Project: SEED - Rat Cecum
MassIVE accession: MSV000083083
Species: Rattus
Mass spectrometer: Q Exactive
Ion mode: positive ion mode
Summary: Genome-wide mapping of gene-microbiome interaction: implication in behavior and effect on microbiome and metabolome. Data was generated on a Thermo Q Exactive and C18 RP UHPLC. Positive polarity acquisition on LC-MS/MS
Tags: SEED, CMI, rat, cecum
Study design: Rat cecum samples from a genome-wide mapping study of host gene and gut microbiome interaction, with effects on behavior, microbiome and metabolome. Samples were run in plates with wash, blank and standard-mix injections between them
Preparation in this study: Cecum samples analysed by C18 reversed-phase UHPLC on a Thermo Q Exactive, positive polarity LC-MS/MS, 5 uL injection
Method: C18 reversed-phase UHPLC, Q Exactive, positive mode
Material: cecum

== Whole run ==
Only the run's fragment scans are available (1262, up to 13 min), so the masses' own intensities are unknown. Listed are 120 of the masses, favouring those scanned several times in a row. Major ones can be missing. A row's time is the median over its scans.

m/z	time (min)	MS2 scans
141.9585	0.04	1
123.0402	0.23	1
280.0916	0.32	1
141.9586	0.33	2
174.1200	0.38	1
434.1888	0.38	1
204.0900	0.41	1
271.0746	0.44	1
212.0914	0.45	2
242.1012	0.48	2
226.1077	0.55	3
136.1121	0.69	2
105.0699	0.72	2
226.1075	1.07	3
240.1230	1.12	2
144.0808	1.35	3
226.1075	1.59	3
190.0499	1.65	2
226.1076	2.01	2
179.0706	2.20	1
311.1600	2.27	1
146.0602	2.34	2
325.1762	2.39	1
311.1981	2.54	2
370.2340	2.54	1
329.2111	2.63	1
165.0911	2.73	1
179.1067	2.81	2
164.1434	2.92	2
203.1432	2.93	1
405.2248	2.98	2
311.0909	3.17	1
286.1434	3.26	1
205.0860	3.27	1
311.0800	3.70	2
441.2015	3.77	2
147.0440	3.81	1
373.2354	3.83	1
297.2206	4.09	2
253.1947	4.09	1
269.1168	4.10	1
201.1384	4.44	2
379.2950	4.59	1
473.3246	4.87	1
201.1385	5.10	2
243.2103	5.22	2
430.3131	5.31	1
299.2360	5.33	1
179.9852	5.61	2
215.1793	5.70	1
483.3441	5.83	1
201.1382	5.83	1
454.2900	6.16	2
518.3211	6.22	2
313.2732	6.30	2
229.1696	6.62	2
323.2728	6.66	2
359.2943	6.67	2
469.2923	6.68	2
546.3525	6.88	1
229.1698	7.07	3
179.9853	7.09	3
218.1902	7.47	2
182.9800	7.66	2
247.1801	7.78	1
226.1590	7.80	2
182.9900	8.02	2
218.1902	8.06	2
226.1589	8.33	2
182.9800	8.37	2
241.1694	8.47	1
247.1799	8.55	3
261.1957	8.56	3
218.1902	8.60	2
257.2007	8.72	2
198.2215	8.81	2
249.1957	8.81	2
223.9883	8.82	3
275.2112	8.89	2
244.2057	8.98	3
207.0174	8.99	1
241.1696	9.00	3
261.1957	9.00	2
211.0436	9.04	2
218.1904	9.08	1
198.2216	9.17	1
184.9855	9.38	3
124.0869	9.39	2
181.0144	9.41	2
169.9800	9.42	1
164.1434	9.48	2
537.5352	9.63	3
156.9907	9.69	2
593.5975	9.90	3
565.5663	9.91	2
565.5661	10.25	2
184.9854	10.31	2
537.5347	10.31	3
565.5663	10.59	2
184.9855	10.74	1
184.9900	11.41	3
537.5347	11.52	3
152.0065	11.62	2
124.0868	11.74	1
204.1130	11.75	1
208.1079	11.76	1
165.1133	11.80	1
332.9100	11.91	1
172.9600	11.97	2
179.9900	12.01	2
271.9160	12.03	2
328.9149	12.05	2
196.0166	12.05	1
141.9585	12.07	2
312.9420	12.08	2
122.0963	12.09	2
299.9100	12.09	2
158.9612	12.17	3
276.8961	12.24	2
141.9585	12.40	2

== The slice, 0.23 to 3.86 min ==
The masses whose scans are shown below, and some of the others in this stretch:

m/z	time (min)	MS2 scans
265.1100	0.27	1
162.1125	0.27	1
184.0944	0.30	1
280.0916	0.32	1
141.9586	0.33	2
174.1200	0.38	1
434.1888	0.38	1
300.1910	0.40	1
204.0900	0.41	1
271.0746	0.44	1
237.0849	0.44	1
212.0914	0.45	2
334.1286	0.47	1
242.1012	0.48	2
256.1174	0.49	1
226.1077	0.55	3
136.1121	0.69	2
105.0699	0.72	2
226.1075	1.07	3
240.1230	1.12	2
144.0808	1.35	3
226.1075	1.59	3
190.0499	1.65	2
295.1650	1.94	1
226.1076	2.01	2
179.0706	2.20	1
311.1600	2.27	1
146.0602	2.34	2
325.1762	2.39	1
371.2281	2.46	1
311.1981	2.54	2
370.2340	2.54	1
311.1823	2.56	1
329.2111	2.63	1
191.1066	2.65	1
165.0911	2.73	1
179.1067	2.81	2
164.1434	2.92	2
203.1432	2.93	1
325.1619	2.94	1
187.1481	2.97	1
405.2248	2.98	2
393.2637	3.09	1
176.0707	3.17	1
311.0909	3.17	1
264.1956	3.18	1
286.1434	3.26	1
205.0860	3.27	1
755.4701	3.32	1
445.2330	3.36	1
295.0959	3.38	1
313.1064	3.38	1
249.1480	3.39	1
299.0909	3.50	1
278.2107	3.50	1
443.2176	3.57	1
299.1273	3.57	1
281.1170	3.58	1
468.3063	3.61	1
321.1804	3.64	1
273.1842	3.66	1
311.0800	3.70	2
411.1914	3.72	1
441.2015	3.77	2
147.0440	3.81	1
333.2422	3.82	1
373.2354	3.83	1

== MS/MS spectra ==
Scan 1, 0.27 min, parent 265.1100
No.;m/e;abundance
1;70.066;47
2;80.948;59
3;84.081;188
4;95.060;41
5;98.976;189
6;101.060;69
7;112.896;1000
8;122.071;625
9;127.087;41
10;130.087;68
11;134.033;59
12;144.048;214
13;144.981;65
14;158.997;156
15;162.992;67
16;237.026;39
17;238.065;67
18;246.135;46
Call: Fragments with one fitting formula: 122.071 C6H8N3+, 101.060 C5H9O2+, 84.081 C5H10N+. No confident formula. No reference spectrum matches.

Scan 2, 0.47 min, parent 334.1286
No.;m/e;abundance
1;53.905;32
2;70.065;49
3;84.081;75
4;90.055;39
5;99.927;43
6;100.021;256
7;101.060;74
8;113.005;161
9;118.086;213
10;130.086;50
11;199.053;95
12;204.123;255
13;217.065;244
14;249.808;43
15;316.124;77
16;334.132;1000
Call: Fragments with one fitting formula: 130.086 C6H12NO2+, 118.086 C5H12NO2+, 101.060 C5H9O2+, 90.055 C3H8NO2+, 84.081 C5H10N+, 70.065 C4H8N+. No confident formula. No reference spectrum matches.

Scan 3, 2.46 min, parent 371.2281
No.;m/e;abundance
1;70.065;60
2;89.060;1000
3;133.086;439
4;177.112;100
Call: C16H34O9, seen as [M+H]+; assigned to Octaethylene glycol, OCCOCCOCCOCCOCCOCCOCCOCCO. (p = 0.92). Class: Organooxygen compounds.
Peak assignments: m/z 89.060 C4H9O2+ (*CCOCCO); m/z 133.086 C6H13O3+ (*CCOCCOCCO); m/z 177.112 C8H17O4+ (*CCOCCOCCOCCO)
Candidates for C16H34O9 [M+H]+, with the chance of each: Octaethylene glycol, OCCOCCOCCOCCOCCOCCOCCOCCO, p=0.92; something else, p=0.08

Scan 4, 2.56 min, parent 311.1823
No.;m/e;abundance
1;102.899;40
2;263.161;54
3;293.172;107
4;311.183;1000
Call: The ion is C15H28NaO5+. (p = 0.92).
Peak assignments: m/z 263.161 C14H24NaO3+ loss of CH4O2; m/z 293.172 C15H26NaO4+ loss of H2O; m/z 311.183 C15H28NaO5+ precursor

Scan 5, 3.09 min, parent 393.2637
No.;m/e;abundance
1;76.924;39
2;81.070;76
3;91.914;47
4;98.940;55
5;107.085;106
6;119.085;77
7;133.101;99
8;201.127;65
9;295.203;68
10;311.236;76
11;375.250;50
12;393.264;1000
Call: Tentative composition C23H37O5+. (p = 0.85).
Peak assignments: m/z 81.070 C6H9+; m/z 107.085 C8H11+; m/z 119.085 C9H11+; m/z 133.101 C10H13+; m/z 201.127 C14H17O+; m/z 311.236 C22H31O+; m/z 393.264 C23H37O5+ precursor

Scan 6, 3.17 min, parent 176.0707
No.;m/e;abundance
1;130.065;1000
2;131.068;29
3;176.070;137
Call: Likely formula C10H9NO2 ([M+H]+, ion C10H10NO2+). (p = 0.98).
Peak assignments: m/z 130.065 C9H8N+ loss of CH2O2; m/z 176.070 C10H10NO2+ precursor
Candidates for C10H9NO2 [M+H]+, with the chance of each: Indole-3-acetic acid, O=C(O)Cc1c[nH]c2ccccc12, p=0.32; something else, p=0.68

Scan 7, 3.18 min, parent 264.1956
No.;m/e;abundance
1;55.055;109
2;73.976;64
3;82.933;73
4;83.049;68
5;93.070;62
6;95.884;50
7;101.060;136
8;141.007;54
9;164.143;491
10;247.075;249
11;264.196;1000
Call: The ion is C16H26NO2+. (p = 0.99).
Peak assignments: m/z 55.055 C4H7+; m/z 83.049 C5H7O+; m/z 93.070 C7H9+; m/z 101.060 C5H9O2+; m/z 164.143 C11H18N+; m/z 264.196 C16H26NO2+ precursor

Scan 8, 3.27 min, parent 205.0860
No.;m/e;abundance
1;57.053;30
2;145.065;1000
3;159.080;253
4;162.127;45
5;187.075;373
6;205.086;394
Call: The ion is C12H13O3+. (p = 1.00).
Peak assignments: m/z 145.065 C10H9O+ loss of C2H4O2; m/z 159.080 C11H11O+ loss of CH2O2; m/z 187.075 C12H11O2+ loss of H2O; m/z 205.086 C12H13O3+ precursor

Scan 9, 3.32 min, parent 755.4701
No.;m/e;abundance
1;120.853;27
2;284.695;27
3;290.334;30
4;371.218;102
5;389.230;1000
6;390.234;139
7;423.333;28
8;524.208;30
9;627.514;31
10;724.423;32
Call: The ion is C42H68NaO10+. (p = 0.95). Class: Fatty Acyls.
Peak assignments: m/z 371.218 C21H32NaO4+; m/z 389.230 C21H34NaO5+

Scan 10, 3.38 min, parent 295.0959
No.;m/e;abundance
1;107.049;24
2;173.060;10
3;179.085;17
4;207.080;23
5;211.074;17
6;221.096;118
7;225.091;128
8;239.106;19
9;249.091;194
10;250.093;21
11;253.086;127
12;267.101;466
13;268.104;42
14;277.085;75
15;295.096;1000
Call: The ion is C18H15O4+. (p = 1.00).
Peak assignments: m/z 107.049 C7H7O+; m/z 207.080 C15H11O+ loss of C3H4O3; m/z 221.096 C16H13O+ loss of C2H2O3; m/z 225.091 C15H13O2+ loss of C3H2O2; m/z 239.106 C16H15O2+ loss of C2O2; m/z 249.091 C17H13O2+ loss of CH2O2; m/z 253.086 C16H13O3+ loss of C2H2O; m/z 267.101 C17H15O3+ loss of CO; m/z 277.085 C18H13O3+ loss of H2O; m/z 295.096 C18H15O4+ precursor

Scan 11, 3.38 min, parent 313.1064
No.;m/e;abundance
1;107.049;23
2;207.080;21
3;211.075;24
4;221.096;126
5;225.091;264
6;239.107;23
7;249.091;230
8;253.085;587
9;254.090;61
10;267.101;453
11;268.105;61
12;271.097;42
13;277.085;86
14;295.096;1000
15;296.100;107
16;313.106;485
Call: Likely formula C18H16O5 ([M+H]+, ion C18H17O5+). (p = 0.90).
Peak assignments: m/z 221.096 C16H13O+ loss of C2H4O4; m/z 225.091 C15H13O2+ loss of C3H4O3; m/z 249.091 C17H13O2+ loss of CH2O2 + H2O; m/z 253.085 C16H13O3+ loss of C2H4O2; m/z 267.101 C17H15O3+ loss of CH2O2; m/z 271.097 C16H15O4+ loss of C2H2O; m/z 277.085 C18H13O3+ loss of 2 H2O; m/z 295.096 C18H15O4+ loss of H2O; m/z 313.106 C18H17O5+ precursor

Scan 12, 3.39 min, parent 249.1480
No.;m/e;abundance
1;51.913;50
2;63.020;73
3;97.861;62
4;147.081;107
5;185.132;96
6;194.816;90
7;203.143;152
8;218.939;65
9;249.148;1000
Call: The ion is C15H21O3+. (p = 0.99).
Peak assignments: m/z 147.081 C10H11O+; m/z 185.132 C14H17+ loss of CH2O2 + H2O; m/z 203.143 C14H19O+ loss of CH2O2; m/z 249.148 C15H21O3+ precursor

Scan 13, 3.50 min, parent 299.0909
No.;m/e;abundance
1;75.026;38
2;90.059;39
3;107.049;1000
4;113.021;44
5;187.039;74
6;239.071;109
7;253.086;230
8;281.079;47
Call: The ion is C17H15O5+. (p = 1.00).
Peak assignments: m/z 107.049 C7H7O+; m/z 187.039 C11H7O3+; m/z 239.071 C15H11O3+ loss of C2H4O2; m/z 253.086 C16H13O3+ loss of CH2O2

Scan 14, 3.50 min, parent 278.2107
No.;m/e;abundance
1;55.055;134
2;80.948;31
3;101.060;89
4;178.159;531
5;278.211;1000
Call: The ion is C17H28NO2+. (p = 1.00).
Peak assignments: m/z 55.055 C4H7+; m/z 101.060 C5H9O2+; m/z 178.159 C12H20N+; m/z 278.211 C17H28NO2+ precursor

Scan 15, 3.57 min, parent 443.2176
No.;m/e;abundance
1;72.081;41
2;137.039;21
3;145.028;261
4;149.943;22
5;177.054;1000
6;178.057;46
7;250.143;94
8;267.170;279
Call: The ion is C24H31N2O6+. (p = 0.95). Class: Cinnamic acids and derivatives.
Peak assignments: m/z 72.081 C4H10N+; m/z 145.028 C9H5O2+; m/z 177.054 C10H9O3+; m/z 250.143 C14H20NO3+; m/z 267.170 C14H23N2O3+

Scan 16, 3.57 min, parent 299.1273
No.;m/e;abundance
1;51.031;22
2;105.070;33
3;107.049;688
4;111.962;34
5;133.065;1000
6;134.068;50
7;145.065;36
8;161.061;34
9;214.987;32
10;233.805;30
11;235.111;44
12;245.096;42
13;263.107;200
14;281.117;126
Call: Enterolactone, C18H18O4, [M+H]+, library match (level 2). SMILES O=C1OCC(Cc2cccc(O)c2)C1Cc1cccc(O)c1. Belongs to Furanoid lignans.
Peak assignments: m/z 105.070 C8H9+; m/z 107.049 C7H7O+ (*Cc1cccc(O)c1); m/z 133.065 C9H9O+; m/z 145.065 C10H9O+; m/z 161.061 C10H9O2+; m/z 235.111 C17H15O+ loss of CH2O2 + H2O; m/z 245.096 C18H13O+ loss of 3 H2O; m/z 263.107 C18H15O2+ loss of 2 H2O; m/z 281.117 C18H17O3+ loss of H2O

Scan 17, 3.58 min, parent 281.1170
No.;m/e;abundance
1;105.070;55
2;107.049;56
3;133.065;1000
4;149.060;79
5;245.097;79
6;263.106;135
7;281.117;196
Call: Elutes with scan 16, and together they fit one molecule, C18H18O4, as [M+H]+ there and [M+H-H2O]+ here. That would make the ion C18H17O3+.
Peak assignments: m/z 105.070 C8H9+; m/z 107.049 C7H7O+; m/z 133.065 C9H9O+; m/z 149.060 C9H9O2+; m/z 245.097 C18H13O+ loss of 2 H2O; m/z 263.106 C18H15O2+ loss of H2O; m/z 281.117 C18H17O3+ precursor

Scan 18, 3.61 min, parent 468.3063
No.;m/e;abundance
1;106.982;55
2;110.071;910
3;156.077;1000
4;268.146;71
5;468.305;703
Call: The ion is C24H42N3O6+. (p = 0.93). Class: Carboxylic acids and derivatives.
Peak assignments: m/z 110.071 C5H8N3+; m/z 156.077 C6H10N3O2+; m/z 468.305 C24H42N3O6+ precursor
Candidates for C24H41N3O6 [M+H]+, with the chance of each: CCCCCCCCC1OOC(CCCCCCCC(=O)NC(Cc2cnc[nH]2)C(=O)O)O1 (in silico), p=0.10; something else, p=0.90

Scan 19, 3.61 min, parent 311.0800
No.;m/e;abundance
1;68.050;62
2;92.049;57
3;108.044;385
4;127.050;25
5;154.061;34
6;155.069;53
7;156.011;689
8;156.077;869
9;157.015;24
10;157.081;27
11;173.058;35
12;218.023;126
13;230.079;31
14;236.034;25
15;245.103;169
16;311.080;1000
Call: [M+H]+, C12H14N4O4S, COc1cc(NS(=O)(=O)c2ccc(N)cc2)nc(OC)n1, Sulfadimethoxine [level 2] The isomer Sulfadoxine (COc1ncnc(NS(=O)(=O)c2ccc(N)cc2)c1OC) fits about as well. Belongs to Benzenoids > Benzene and substituted derivatives.
Peak assignments: m/z 92.049 C6H6N+; m/z 108.044 C6H6NO+; m/z 127.050 C5H7N2O2+; m/z 154.061 C6H8N3O2+; m/z 156.011 C6H6NO2S+; m/z 156.077 C6H10N3O2+; m/z 218.023 C6H8N3O4S+ loss of C6H7N; m/z 245.103 C12H13N4O2+ loss of H2O2S; m/z 311.080 C12H15N4O4S+ precursor

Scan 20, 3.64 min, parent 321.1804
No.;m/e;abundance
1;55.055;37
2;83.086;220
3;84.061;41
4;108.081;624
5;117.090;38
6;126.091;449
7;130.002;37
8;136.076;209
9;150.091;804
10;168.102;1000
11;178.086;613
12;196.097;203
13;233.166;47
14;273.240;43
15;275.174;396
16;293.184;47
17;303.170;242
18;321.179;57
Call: Likely formula C17H24N2O4 ([M+H]+, ion C17H25N2O4+). (p = 0.91).
Peak assignments: m/z 83.086 C6H11+; m/z 108.081 C7H10N+; m/z 126.091 C7H12NO+; m/z 136.076 C8H10NO+; m/z 150.091 C9H12NO+; m/z 168.102 C9H14NO2+; m/z 178.086 C10H12NO2+; m/z 196.097 C10H14NO3+; m/z 303.170 C17H23N2O3+ loss of H2O; m/z 321.179 C17H25N2O4+ precursor

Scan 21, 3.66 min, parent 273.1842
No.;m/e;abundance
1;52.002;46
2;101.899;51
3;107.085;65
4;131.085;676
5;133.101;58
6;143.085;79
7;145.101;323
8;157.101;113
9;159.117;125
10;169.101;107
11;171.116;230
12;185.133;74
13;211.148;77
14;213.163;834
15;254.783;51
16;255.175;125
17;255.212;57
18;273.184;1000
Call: The ion is C18H25O2+. (p = 1.00).
Peak assignments: m/z 107.085 C8H11+; m/z 131.085 C10H11+; m/z 133.101 C10H13+; m/z 143.085 C11H11+; m/z 145.101 C11H13+; m/z 157.101 C12H13+; m/z 159.117 C12H15+; m/z 169.101 C13H13+; m/z 171.116 C13H15+; m/z 185.133 C14H17+ loss of C4H8O2; m/z 211.148 C16H19+ loss of C2H6O2; m/z 213.163 C16H21+ loss of C2H4O2; m/z 255.175 C18H23O+ loss of H2O; m/z 273.184 C18H25O2+ precursor

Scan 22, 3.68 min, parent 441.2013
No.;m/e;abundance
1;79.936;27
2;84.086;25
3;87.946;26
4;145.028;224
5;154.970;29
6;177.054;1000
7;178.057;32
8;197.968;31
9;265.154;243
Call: C24H28N2O6, seen as [M+H]+; assigned to Diferuloyl putrescine, COc1cc(C=CC(=O)NCCCCNC(=O)C=Cc2ccc(O)c(OC)c2)ccc1O. (p = 0.94). Class: Cinnamic acids and derivatives.
Peak assignments: m/z 145.028 C9H5O2+; m/z 177.054 C10H9O3+ feruloyl acylium; m/z 265.154 C14H21N2O3+ (*NCCCCNC(=O)C=Cc1ccc(O)c(OC)c1)
Candidates for C24H28N2O6 [M+H]+, with the chance of each: Diferuloyl putrescine, COc1cc(C=CC(=O)NCCCCNC(=O)C=Cc2ccc(O)c(OC)c2)ccc1O, p=0.94; something else, p=0.06

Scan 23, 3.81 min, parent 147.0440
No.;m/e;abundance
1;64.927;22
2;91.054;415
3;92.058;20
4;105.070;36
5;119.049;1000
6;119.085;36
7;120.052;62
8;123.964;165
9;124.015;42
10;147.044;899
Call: The ion is C9H7O2+. May be an in-source fragment. (p = 1.00).
Peak assignments: m/z 91.054 C7H7+ loss of C2O2; m/z 119.049 C8H7O+ loss of CO; m/z 147.044 C9H7O2+ precursor

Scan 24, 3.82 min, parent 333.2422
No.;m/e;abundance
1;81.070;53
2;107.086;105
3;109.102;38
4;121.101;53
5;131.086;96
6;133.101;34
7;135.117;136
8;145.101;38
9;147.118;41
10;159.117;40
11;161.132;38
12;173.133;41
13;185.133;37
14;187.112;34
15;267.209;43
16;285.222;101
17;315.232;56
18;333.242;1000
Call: The ion is C21H33O3+. (p = 1.00). Class: Steroids and steroid derivatives.
Peak assignments: m/z 81.070 C6H9+; m/z 107.086 C8H11+; m/z 109.102 C8H13+; m/z 121.101 C9H13+; m/z 131.086 C10H11+; m/z 133.101 C10H13+; m/z 135.117 C10H15+; m/z 145.101 C11H13+; m/z 159.117 C12H15+; m/z 161.132 C12H17+; m/z 173.133 C13H17+; m/z 185.133 C14H17+; m/z 187.112 C13H15O+; m/z 285.222 C20H29O+ loss of CH4O2; m/z 315.232 C21H31O2+ loss of H2O; m/z 333.242 C21H33O3+ precursor

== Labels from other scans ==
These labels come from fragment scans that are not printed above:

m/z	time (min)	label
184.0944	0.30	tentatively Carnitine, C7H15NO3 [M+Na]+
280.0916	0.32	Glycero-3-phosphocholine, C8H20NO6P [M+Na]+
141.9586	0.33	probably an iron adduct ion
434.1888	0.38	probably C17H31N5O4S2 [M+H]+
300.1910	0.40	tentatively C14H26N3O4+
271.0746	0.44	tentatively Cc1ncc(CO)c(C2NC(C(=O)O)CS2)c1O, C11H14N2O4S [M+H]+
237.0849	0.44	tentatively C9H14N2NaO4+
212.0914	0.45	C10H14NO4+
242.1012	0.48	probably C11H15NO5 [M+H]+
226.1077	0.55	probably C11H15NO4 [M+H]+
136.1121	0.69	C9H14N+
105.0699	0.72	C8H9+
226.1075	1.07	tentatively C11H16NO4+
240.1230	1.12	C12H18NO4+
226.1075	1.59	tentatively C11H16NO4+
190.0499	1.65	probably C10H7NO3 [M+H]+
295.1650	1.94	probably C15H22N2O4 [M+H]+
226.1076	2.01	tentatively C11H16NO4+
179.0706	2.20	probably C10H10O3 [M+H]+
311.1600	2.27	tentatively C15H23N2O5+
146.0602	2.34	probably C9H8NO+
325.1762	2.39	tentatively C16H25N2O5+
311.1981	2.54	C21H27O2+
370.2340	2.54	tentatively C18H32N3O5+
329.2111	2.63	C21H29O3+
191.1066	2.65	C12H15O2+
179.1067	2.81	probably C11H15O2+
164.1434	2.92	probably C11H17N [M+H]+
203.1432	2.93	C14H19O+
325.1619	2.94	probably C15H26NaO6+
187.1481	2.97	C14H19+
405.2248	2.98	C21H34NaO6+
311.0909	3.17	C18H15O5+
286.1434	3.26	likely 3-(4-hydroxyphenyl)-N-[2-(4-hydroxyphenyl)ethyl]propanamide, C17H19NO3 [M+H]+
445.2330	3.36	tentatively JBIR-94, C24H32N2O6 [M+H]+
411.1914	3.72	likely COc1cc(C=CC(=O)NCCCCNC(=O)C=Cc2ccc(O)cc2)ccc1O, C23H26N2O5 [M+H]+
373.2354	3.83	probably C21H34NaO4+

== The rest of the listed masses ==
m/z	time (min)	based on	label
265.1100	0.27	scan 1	unassigned
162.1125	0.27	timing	probably [M+H]+ of the molecule that gives 184.0944 (tentatively Carnitine)
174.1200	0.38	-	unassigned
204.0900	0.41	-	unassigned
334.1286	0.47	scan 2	unassigned
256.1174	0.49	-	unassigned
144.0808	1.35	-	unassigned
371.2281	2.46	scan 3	Octaethylene glycol, C16H34O9 [M+H]+, usually a lab contaminant
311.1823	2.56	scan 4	C15H28NaO5+
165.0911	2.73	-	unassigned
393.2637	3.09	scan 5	tentatively C23H37O5+
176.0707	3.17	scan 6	probably C10H9NO2 [M+H]+
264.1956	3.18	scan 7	C16H26NO2+
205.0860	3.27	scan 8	C12H13O3+
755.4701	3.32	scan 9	C42H68NaO10+
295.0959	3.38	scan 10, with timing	probably [M+H-H2O]+ of the molecule that gives 313.1064 (C18H16O5)
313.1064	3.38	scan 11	probably C18H16O5 [M+H]+
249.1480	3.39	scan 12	C15H21O3+
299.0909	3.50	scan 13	C17H15O5+
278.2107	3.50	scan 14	C17H28NO2+
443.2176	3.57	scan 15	C24H31N2O6+
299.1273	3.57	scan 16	putatively Enterolactone, C18H18O4 [M+H]+
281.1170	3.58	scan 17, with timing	probably [M+H-H2O]+ of the molecule that gives 299.1273 (putatively Enterolactone)
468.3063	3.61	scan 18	C24H42N3O6+
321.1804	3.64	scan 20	probably C17H24N2O4 [M+H]+
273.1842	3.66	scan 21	C18H25O2+
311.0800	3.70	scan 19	putatively Sulfadimethoxine or an isomer, C12H14N4O4S [M+H]+, often an added standard
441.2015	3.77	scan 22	Diferuloyl putrescine, C24H28N2O6 [M+H]+
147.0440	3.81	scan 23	C9H7O2+
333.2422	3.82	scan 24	C21H33O3+

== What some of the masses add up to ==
- At 0.30 min, 2 masses probably come from one molecule, tentatively Carnitine (C7H15NO3): 184.0944 [M+Na]+ and 162.1125 [M+H]+.
- At 3.38 min, 2 masses probably come from one molecule, C18H16O5: 313.1064 [M+H]+ and 295.0959 [M+H-H2O]+.
- At 3.57 min, 2 masses probably come from one molecule, putatively Enterolactone (C18H18O4): 299.1273 [M+H]+ and 281.1170 [M+H-H2O]+.